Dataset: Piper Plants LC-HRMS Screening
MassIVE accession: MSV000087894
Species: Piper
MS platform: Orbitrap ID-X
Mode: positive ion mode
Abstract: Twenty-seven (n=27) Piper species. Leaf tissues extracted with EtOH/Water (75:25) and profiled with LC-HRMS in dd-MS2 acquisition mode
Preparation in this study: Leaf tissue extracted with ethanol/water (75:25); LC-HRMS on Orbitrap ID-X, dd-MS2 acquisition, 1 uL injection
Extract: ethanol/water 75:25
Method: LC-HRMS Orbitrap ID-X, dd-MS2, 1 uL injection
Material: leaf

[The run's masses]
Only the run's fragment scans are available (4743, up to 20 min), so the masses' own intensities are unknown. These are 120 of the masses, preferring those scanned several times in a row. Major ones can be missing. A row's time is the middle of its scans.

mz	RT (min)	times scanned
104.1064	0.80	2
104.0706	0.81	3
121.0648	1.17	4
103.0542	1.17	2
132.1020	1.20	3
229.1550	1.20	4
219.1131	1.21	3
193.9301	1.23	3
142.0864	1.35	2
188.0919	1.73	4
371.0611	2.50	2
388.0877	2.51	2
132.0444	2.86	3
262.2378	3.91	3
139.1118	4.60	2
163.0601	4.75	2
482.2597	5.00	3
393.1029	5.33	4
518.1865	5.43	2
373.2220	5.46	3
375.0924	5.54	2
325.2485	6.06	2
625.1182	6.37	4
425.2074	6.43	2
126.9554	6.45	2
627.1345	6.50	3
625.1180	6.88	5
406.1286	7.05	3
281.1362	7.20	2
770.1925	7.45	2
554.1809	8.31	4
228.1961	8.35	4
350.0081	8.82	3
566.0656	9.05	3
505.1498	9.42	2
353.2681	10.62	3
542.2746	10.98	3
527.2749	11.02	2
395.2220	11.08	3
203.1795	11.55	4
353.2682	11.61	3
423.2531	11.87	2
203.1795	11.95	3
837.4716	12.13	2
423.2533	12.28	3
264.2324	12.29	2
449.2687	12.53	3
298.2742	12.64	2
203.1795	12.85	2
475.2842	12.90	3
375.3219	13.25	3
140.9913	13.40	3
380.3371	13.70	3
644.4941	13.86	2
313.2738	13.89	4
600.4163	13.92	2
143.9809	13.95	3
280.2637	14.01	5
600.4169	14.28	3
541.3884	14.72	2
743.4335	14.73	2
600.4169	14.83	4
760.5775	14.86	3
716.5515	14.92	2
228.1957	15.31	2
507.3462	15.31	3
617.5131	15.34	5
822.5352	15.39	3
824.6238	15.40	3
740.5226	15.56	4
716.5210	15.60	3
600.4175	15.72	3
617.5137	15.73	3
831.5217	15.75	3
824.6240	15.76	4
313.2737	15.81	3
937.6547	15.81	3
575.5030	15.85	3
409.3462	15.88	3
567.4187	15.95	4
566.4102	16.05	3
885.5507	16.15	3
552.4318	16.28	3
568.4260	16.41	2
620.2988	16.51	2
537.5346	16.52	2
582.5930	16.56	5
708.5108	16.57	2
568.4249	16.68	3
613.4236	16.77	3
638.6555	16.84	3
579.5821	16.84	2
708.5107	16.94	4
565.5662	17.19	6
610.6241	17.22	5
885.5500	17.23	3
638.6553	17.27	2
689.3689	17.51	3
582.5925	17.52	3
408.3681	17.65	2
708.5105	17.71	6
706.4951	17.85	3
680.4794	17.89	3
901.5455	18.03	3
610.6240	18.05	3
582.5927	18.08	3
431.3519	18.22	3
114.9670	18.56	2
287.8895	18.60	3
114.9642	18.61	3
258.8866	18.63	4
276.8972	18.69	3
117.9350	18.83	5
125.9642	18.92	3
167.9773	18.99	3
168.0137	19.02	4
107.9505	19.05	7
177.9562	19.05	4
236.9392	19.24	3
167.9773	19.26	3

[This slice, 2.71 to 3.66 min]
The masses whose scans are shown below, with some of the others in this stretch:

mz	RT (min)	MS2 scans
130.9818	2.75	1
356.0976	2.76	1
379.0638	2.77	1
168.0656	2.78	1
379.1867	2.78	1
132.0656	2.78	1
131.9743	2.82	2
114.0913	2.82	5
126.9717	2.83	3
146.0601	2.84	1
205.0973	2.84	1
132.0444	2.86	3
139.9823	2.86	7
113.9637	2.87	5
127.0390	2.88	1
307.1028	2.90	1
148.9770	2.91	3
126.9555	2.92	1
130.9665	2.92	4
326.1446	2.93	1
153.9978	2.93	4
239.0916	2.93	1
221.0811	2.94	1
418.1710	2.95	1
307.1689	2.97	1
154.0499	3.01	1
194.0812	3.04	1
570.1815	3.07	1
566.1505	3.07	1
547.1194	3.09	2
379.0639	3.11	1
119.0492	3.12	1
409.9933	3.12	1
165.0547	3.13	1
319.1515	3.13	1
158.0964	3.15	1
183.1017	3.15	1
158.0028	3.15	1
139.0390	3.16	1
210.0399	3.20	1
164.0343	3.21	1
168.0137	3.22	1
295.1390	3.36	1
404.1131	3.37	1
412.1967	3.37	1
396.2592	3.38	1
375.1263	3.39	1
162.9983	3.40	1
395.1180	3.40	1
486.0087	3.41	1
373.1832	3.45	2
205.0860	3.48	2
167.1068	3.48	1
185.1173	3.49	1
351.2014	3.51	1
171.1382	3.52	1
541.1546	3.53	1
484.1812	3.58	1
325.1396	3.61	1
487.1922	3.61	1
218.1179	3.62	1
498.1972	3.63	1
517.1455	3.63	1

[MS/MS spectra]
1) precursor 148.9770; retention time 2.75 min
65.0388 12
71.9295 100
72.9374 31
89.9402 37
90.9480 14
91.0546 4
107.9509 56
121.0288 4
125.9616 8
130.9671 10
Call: Reads as inorganic or metal-containing ion. Estimated probability 0.80.

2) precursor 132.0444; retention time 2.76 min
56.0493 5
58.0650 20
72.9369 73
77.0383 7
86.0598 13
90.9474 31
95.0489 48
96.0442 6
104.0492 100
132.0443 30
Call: Ion formula C8H6NO+; adduct and structure open. This ion alone may not settle the call. Some main peaks are unassigned, so the spectrum may be mixed.

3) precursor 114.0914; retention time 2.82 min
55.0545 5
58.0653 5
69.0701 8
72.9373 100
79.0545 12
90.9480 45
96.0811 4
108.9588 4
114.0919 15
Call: Best ion formula, uncertain: C6H12NO+. Some main peaks are unassigned, so the spectrum may be mixed.

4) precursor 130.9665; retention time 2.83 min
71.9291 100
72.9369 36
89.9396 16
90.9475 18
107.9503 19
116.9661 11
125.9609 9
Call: Reads as inorganic or metal-containing ion. Estimated probability 0.80.

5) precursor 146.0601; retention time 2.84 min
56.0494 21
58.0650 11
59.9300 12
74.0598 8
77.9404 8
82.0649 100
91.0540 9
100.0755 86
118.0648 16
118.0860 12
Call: Ion formula C9H8NO+; adduct and structure open. May be an in-source fragment.

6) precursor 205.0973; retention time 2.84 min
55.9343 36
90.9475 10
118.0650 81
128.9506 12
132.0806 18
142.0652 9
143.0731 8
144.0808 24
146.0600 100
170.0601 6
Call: Putatively Tryptophan (C11H12N2O2, [M+H]+): NC(Cc1c[nH]c2ccccc12)C(=O)O.
Annotated peaks:
170.0601: C11H8NO+
146.0600: C9H8NO+
144.0808: C10H10N+
142.0652: C10H8N+
132.0806: C9H10N+
118.0650: C8H8N+

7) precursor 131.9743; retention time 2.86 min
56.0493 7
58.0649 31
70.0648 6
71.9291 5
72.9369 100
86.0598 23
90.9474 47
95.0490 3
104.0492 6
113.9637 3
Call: Reads as inorganic or metal-containing ion. Estimated probability 0.80.

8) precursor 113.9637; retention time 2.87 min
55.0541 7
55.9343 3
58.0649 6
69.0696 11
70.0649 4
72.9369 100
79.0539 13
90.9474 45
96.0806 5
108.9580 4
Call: Reads as iron adduct ion (FeC2H4NO+). Estimated probability 0.97.

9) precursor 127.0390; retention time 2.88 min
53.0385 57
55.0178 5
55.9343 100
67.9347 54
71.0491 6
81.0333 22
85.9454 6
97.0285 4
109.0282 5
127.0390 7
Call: Ion formula C6H7O3+; adduct and structure open. May be an in-source fragment. Some main peaks are unassigned, so the spectrum may be mixed.

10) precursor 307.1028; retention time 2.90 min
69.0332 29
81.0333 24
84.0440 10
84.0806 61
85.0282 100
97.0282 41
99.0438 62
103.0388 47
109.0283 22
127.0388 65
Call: Formula candidates: C13H15N4O5+ 0.14. Mass differences fit C6H12O6 to 127.0388. Fragments with one fitting formula: 127.0388 C6H7O3+, 109.0283 C6H5O2+, 103.0388 C4H7O3+, 99.0438 C5H7O2+, 97.0282 C5H5O2+, 85.0282 C4H5O2+, 84.0806 C5H10N+, 84.0440 C4H6NO+, 81.0333 C5H5O+, 69.0332 C4H5O+. Often a marker: 84.0806 (lysine or pipecolate immonium); isomers are possible.

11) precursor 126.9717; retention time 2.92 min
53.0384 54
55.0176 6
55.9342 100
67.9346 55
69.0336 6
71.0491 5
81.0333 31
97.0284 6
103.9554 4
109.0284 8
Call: Reads as iron adduct ion (FeC3H5NO+). Estimated probability 0.97.

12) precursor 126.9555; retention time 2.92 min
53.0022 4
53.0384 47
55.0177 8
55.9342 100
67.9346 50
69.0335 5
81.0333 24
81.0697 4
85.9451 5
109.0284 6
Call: Not annotated.

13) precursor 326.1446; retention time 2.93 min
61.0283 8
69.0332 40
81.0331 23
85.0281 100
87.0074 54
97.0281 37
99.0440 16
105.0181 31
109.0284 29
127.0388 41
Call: Likely formula C12H20O9 ([M+NH4]+, ion C12H24NO9+). Estimated probability 0.95.
Candidates for C12H20O9 [M+NH4]+, with the chance of each:
CC(C)OC1OC(COC(=O)CC(=O)O)C(O)C(O)C1O (in silico): 0.15
CCCOC1OC(COC(=O)CC(=O)O)C(O)C(O)C1O (in silico): 0.07
something else: 0.78
Annotated peaks:
127.0388: C6H7O3+
109.0284: C6H5O2+
105.0181: C3H5O4+
99.0440: C5H7O2+
97.0281: C5H5O2+
87.0074: C3H3O3+
85.0281: C4H5O2+
81.0331: C5H5O+
69.0332: C4H5O+
61.0283: C2H5O2+

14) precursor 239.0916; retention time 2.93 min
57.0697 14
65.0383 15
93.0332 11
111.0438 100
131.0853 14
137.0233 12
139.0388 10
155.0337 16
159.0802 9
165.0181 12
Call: Ion formula C12H15O5+; adduct and structure open. Estimated probability 0.99.
Annotated peaks:
165.0181: C8H5O4+
159.0802: C11H11O+
155.0337: C7H7O4+
139.0388: C7H7O3+
137.0233: C7H5O3+
131.0853: C10H11+
111.0438: C6H7O2+
93.0332: C6H5O+
65.0383: C5H5+
57.0697: C4H9+

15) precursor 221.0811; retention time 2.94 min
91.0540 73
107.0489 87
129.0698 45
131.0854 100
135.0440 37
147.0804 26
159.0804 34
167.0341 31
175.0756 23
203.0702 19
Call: Ion formula C12H13O4+; adduct and structure open. Estimated probability 1.00.
Annotated peaks:
203.0702: C12H11O3+
175.0756: C11H11O2+
167.0341: C8H7O4+
159.0804: C11H11O+
147.0804: C10H11O+
135.0440: C8H7O2+
131.0854: C10H11+
129.0698: C10H9+
107.0489: C7H7O+
91.0540: C7H7+

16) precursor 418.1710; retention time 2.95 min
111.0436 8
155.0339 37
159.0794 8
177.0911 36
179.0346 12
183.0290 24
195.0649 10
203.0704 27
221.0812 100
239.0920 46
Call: Likely formula C18H24O10 ([M+NH4]+, ion C18H28NO10+). Estimated probability 0.98.
Annotated peaks:
221.0812: C12H13O4+
203.0704: C12H11O3+
195.0649: C10H11O4+
183.0290: C8H7O5+
179.0346: C9H7O4+
177.0911: C11H13O2+
159.0794: C11H11O+
155.0339: C7H7O4+
111.0436: C6H7O2+

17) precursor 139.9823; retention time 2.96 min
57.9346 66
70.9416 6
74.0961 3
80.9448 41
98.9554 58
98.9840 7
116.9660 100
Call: Reads as inorganic or metal-containing ion. Estimated probability 0.80.

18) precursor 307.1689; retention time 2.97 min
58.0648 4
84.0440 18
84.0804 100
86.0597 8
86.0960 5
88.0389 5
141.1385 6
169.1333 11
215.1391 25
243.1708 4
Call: Formula candidates: C13H27N2O4S+ 0.85. Top candidate: [M+H]+ of C13H26N2O4S. If C13H27N2O4S+: peaks explained: 243.1708 C12H23N2O3+, 215.1391 C10H19N2O3+, 169.1333 C9H17N2O+, 141.1385 C8H17N2+, 88.0389 C3H6NO2+, 86.0960 C5H12N+, 86.0597 C4H8NO+, 84.0804 C5H10N+, 84.0440 C4H6NO+.

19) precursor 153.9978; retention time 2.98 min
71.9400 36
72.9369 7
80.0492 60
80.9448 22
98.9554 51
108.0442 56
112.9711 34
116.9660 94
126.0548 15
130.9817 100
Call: Reads as inorganic or metal-containing ion. Estimated probability 0.80.

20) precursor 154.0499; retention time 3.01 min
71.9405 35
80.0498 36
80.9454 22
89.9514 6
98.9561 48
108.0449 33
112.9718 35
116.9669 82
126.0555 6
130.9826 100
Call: Likely formula C7H7NO3 ([M+H]+, ion C7H8NO3+). Some main peaks are unassigned, so the spectrum may be mixed.

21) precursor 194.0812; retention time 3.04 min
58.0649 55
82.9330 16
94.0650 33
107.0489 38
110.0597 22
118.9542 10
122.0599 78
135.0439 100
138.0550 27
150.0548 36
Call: Ion formula C10H12NO3+; adduct and structure open. Estimated probability 0.99.
Annotated peaks:
150.0548: C8H8NO2+
138.0550: C7H8NO2+
135.0439: C8H7O2+
122.0599: C7H8NO+
110.0597: C6H8NO+
107.0489: C7H7O+
94.0650: C6H8N+
58.0649: C3H8N+

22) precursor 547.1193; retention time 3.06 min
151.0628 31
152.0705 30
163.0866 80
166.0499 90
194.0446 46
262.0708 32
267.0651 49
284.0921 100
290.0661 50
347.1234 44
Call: Formula candidates: C24H23N2O13+ 0.68; C16H29N4O13P2+ 0.13. If C24H23N2O13+: assigned product ions: 347.1234 C17H19N2O6+, 290.0661 C14H12NO6+, 284.0921 C16H14NO4+, 267.0651 C16H11O4+, 262.0708 C13H12NO5+, 194.0446 C9H8NO4+, 166.0499 C8H8NO3+, 163.0866 C9H11N2O+, 152.0705 C8H10NO2+.

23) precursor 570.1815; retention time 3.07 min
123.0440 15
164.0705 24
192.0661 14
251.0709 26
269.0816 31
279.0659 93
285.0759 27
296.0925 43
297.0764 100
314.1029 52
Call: Best ion formula, uncertain: C25H32NO14+. Estimated probability 0.65.
Annotated peaks:
314.1029: C17H16NO5+
297.0764: C17H13O5+
285.0759: C16H13O5+
251.0709: C16H11O3+
192.0661: C10H10NO3+
164.0705: C9H10NO2+
123.0440: C7H7O2+

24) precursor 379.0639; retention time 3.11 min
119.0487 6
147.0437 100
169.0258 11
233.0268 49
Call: [M+Na]+ of C15H16O10; best candidate, uncertain: Coumaroyl + C6H9O8, O=C(C=Cc1ccc(O)cc1)OC(C(=O)O)C(O)C(O)C(O)C(=O)O. Estimated probability 0.67.
Candidates for C15H16O10 [M+Na]+, with the chance of each:
Coumaroyl + C6H9O8, O=C(C=Cc1ccc(O)cc1)OC(C(=O)O)C(O)C(O)C(O)C(=O)O: 0.67
something else: 0.33
Annotated peaks:
233.0268: C6H10NaO8+
169.0258: C9H6NaO2+
147.0437: C9H7O2+
119.0487: C8H7O+

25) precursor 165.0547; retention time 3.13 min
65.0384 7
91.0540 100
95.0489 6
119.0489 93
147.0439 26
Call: Ion formula C9H9O3+; adduct and structure open. Estimated probability 1.00.
Annotated peaks:
147.0439: C9H7O2+
119.0489: C8H7O+
95.0489: C6H7O+
91.0540: C7H7+
65.0384: C5H5+

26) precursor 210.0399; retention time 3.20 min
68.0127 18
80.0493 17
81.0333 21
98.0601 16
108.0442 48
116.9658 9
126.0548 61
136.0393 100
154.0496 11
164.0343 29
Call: Likely formula C9H7NO5 ([M+H]+, ion C9H8NO5+). Estimated probability 0.75.
Annotated peaks:
164.0343: C8H6NO3+
154.0496: C7H8NO3+
136.0393: C7H6NO2+
126.0548: C6H8NO2+
108.0442: C6H6NO+
81.0333: C5H5O+
80.0493: C5H6N+
68.0127: C3H2NO+

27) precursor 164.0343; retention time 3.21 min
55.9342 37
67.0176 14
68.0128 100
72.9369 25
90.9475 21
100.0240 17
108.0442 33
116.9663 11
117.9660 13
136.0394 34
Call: Ion formula C8H6NO3+; adduct and structure open. Estimated probability 0.92.
Annotated peaks:
136.0394: C7H6NO2+
108.0442: C6H6NO+
68.0128: C3H2NO+
67.0176: C4H3O+

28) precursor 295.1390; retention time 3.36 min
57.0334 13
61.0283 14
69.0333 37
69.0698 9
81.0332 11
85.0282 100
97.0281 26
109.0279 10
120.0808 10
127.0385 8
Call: Formula candidates: C12H23O8+ 0.85. Top candidate: [M+H]+ of C12H22O8. If C12H23O8+: fragments: 127.0385 C6H7O3+, 109.0279 C6H5O2+, 97.0281 C5H5O2+, 85.0282 C4H5O2+, 81.0332 C5H5O+, 69.0698 C5H9+, 69.0333 C4H5O+, 61.0283 C2H5O2+, 57.0334 C3H5O+.

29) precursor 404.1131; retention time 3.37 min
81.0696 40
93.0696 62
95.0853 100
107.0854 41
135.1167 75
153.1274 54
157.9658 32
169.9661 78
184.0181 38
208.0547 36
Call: Formula candidates: C15H22N3O8S+ 0.08. Fragments with one fitting formula: 153.1274 C10H17O+, 135.1167 C10H15+, 107.0854 C8H11+, 95.0853 C7H11+, 93.0696 C7H9+, 81.0696 C6H9+.

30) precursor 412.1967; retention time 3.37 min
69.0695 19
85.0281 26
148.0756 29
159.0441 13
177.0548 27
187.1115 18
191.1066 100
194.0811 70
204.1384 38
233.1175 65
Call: Likely formula C20H29NO8 ([M+H]+, ion C20H30NO8+). Estimated probability 0.95.
Annotated peaks:
233.1175: C14H17O3+
204.1384: C13H18NO+
194.0811: C10H12NO3+
191.1066: C12H15O2+
187.1115: C13H15O+
177.0548: C10H9O3+
159.0441: C10H7O2+
148.0756: C9H10NO+
85.0281: C4H5O2+
69.0695: C5H9+

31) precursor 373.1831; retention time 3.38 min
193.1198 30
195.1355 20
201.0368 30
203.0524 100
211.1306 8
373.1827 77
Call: Likely formula C16H30O8 ([M+Na]+, ion C16H30NaO8+). Estimated probability 0.99.
Annotated peaks:
373.1827: C16H30NaO8+ (precursor)
211.1306: C10H20NaO3+
203.0524: C6H12NaO6+
201.0368: C6H10NaO6+
195.1355: C10H20NaO2+
193.1198: C10H18NaO2+

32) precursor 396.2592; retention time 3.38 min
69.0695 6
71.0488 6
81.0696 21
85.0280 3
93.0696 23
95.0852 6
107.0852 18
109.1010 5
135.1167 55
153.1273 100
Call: Likely formula C18H34O8 ([M+NH4]+, ion C18H38NO8+). Estimated probability 0.91.
Annotated peaks:
153.1273: C10H17O+
135.1167: C10H15+
109.1010: C8H13+
107.0852: C8H11+
95.0852: C7H11+
93.0696: C7H9+
81.0696: C6H9+
71.0488: C4H7O+
69.0695: C5H9+

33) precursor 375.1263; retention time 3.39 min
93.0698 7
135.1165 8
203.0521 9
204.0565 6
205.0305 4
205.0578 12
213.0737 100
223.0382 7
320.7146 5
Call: Best ion formula, uncertain: C14H24NaO10+. Estimated probability 0.51.
Candidates for C14H24O10 [M+Na]+, with the chance of each:
Dactylorhin C, CC(C)CC(CC(=O)O)(OC1OC(CO)C(O)C(O)C1O)C(=O)O: 0.13
something else: 0.87
Annotated peaks:
213.0737: C8H14NaO5+
203.0521: C6H12NaO6+
135.1165: C10H15+
93.0698: C7H9+

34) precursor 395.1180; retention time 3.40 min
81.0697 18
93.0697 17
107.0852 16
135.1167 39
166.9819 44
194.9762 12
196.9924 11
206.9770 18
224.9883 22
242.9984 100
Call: Fragments with one fitting formula: 135.1167 C10H15+, 107.0852 C8H11+, 93.0697 C7H9+, 81.0697 C6H9+.

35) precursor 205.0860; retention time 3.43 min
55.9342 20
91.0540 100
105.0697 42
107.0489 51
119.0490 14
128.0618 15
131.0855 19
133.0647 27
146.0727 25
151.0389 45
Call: Ion formula C12H13O3+; adduct and structure open. Estimated probability 1.00.
Annotated peaks:
151.0389: C8H7O3+
146.0727: C10H10O+•
133.0647: C9H9O+
131.0855: C10H11+
128.0618: C10H8+•
119.0490: C8H7O+
107.0489: C7H7O+
105.0697: C8H9+
91.0540: C7H7+

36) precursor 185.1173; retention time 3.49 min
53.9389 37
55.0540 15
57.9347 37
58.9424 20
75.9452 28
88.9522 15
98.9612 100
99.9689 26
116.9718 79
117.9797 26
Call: Best ion formula, uncertain: C10H17O3+. This ion alone may not settle the call. Some main peaks are unassigned, so the spectrum may be mixed.

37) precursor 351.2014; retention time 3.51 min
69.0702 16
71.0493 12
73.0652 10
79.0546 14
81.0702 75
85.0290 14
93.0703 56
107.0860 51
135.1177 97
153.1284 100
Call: Elutes with scan 31, and together they fit one molecule, C16H30O8, as [M+Na]+ there and [M+H]+ here. So this ion is probably C16H31O8+.
Annotated peaks:
107.0860: C8H11+
93.0703: C7H9+
85.0290: C4H5O2+
81.0702: C6H9+
79.0546: C6H7+
73.0652: C4H9O+
71.0493: C4H7O+
69.0702: C5H9+

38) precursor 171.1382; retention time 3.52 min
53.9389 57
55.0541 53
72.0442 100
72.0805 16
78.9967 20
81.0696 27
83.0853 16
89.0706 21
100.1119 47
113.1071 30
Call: Likely formula C10H18O2 ([M+H]+, ion C10H19O2+). Some main peaks are unassigned, so the spectrum may be mixed.

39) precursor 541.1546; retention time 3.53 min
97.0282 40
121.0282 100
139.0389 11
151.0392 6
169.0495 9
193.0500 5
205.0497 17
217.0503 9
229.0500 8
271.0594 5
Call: Ion formula C24H29O14+; adduct and structure open. Estimated probability 0.90.
Annotated peaks:
271.0594: C15H11O5+
229.0500: C13H9O4+
205.0497: C11H9O4+
193.0500: C10H9O4+
169.0495: C8H9O4+
151.0392: C8H7O3+
139.0389: C7H7O3+
121.0282: C7H5O2+
97.0282: C5H5O2+

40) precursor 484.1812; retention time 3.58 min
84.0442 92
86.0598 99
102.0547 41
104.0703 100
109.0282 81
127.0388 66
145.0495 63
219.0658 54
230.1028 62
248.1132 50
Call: Best ion formula, uncertain: C22H30NO11+. Estimated probability 0.81.
Annotated peaks:
248.1132: C10H18NO6+
230.1028: C10H16NO5+
219.0658: C12H11O4+
145.0495: C6H9O4+
127.0388: C6H7O3+
109.0282: C6H5O2+
104.0703: C4H10NO2+
102.0547: C4H8NO2+
86.0598: C4H8NO+
84.0442: C4H6NO+

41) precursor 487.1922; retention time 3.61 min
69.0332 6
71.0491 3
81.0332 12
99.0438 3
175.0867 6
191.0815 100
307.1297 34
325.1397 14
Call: Ion formula C21H31N2O11+; adduct and structure open. Estimated probability 0.94.
Annotated peaks:
325.1397: C15H21N2O6+
191.0815: C10H11N2O2+
175.0867: C10H11N2O+
81.0332: C5H5O+
69.0332: C4H5O+

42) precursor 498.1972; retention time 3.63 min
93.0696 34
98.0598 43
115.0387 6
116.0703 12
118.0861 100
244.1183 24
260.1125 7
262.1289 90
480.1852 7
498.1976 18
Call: Best ion formula, uncertain: C23H32NO11+. Estimated probability 0.68.
Annotated peaks:
498.1976: C23H32NO11+ (precursor)
480.1852: C23H30NO10+
262.1289: C11H20NO6+
260.1125: C11H18NO6+
244.1183: C11H18NO5+
118.0861: C5H12NO2+
116.0703: C5H10NO2+
115.0387: C5H7O3+
98.0598: C5H8NO+
93.0696: C7H9+

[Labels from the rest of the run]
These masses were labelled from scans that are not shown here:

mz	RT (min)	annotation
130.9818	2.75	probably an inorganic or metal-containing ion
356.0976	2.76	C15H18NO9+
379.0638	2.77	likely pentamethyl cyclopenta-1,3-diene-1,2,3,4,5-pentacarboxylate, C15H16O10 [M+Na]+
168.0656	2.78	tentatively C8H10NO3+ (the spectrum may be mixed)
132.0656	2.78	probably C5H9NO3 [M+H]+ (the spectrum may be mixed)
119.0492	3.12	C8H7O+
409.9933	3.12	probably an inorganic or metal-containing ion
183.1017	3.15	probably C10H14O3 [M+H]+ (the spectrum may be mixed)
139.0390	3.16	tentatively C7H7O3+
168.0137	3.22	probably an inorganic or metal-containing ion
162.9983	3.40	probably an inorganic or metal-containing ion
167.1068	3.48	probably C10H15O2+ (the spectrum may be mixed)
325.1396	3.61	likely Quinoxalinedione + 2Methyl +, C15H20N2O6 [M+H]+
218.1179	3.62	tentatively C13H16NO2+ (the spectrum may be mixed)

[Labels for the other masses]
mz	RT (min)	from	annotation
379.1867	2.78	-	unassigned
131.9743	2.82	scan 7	probably an inorganic or metal-containing ion
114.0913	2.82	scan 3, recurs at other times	tentatively C6H12NO+ (the spectrum may be mixed) (perhaps background, or a peak's tail)
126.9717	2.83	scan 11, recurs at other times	probably an iron adduct ion (perhaps background, or a peak's tail)
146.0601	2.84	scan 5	probably C9H8NO+
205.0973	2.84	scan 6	putatively Tryptophan, C11H12N2O2 [M+H]+
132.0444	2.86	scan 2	probably C8H6NO+ (the spectrum may be mixed)
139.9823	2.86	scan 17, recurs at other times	probably an inorganic or metal-containing ion (perhaps background, or a peak's tail)
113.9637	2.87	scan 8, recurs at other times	probably an iron adduct ion (perhaps background, or a peak's tail)
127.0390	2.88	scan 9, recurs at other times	probably C6H7O3+ (the spectrum may be mixed) (perhaps background, or a peak's tail)
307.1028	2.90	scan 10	unassigned
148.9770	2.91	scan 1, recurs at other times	probably an inorganic or metal-containing ion (perhaps background, or a peak's tail)
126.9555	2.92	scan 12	unassigned
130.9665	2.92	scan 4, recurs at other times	probably an inorganic or metal-containing ion (perhaps background, or a peak's tail)
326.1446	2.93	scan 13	probably C12H20O9 [M+NH4]+
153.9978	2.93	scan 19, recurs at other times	probably an inorganic or metal-containing ion (perhaps background, or a peak's tail)
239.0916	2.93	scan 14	C12H15O5+
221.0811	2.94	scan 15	C12H13O4+
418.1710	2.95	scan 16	probably C18H24O10 [M+NH4]+
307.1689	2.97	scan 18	unassigned
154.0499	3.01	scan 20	probably C7H7NO3 [M+H]+ (the spectrum may be mixed)
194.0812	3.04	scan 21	C10H12NO3+
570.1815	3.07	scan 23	tentatively C25H32NO14+
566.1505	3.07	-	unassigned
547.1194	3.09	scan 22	unassigned
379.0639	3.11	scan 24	tentatively Coumaroyl + C6H9O8, C15H16O10 [M+Na]+
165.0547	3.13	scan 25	C9H9O3+
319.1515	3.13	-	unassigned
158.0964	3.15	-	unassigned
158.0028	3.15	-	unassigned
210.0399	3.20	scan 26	probably C9H7NO5 [M+H]+
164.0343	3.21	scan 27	C8H6NO3+
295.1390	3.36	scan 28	unassigned
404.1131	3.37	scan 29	unassigned
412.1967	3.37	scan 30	probably C20H29NO8 [M+H]+
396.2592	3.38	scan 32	probably C18H34O8 [M+NH4]+
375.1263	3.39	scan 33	tentatively C14H24NaO10+
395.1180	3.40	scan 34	unassigned
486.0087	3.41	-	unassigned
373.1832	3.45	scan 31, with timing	probably [M+Na]+ of the molecule that gives 351.2014 (C16H30O8)
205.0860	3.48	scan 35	C12H13O3+
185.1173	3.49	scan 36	tentatively C10H17O3+ (the spectrum may be mixed)
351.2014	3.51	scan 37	probably C16H30O8 [M+H]+
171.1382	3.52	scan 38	probably C10H18O2 [M+H]+ (the spectrum may be mixed)
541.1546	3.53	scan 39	C24H29O14+
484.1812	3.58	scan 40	tentatively C22H30NO11+
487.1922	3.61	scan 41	C21H31N2O11+
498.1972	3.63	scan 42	tentatively C23H32NO11+
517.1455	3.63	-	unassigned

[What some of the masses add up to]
- At 3.51 min, 2 masses probably come from one molecule, C16H30O8: 351.2014 [M+H]+ and 373.1832 [M+Na]+.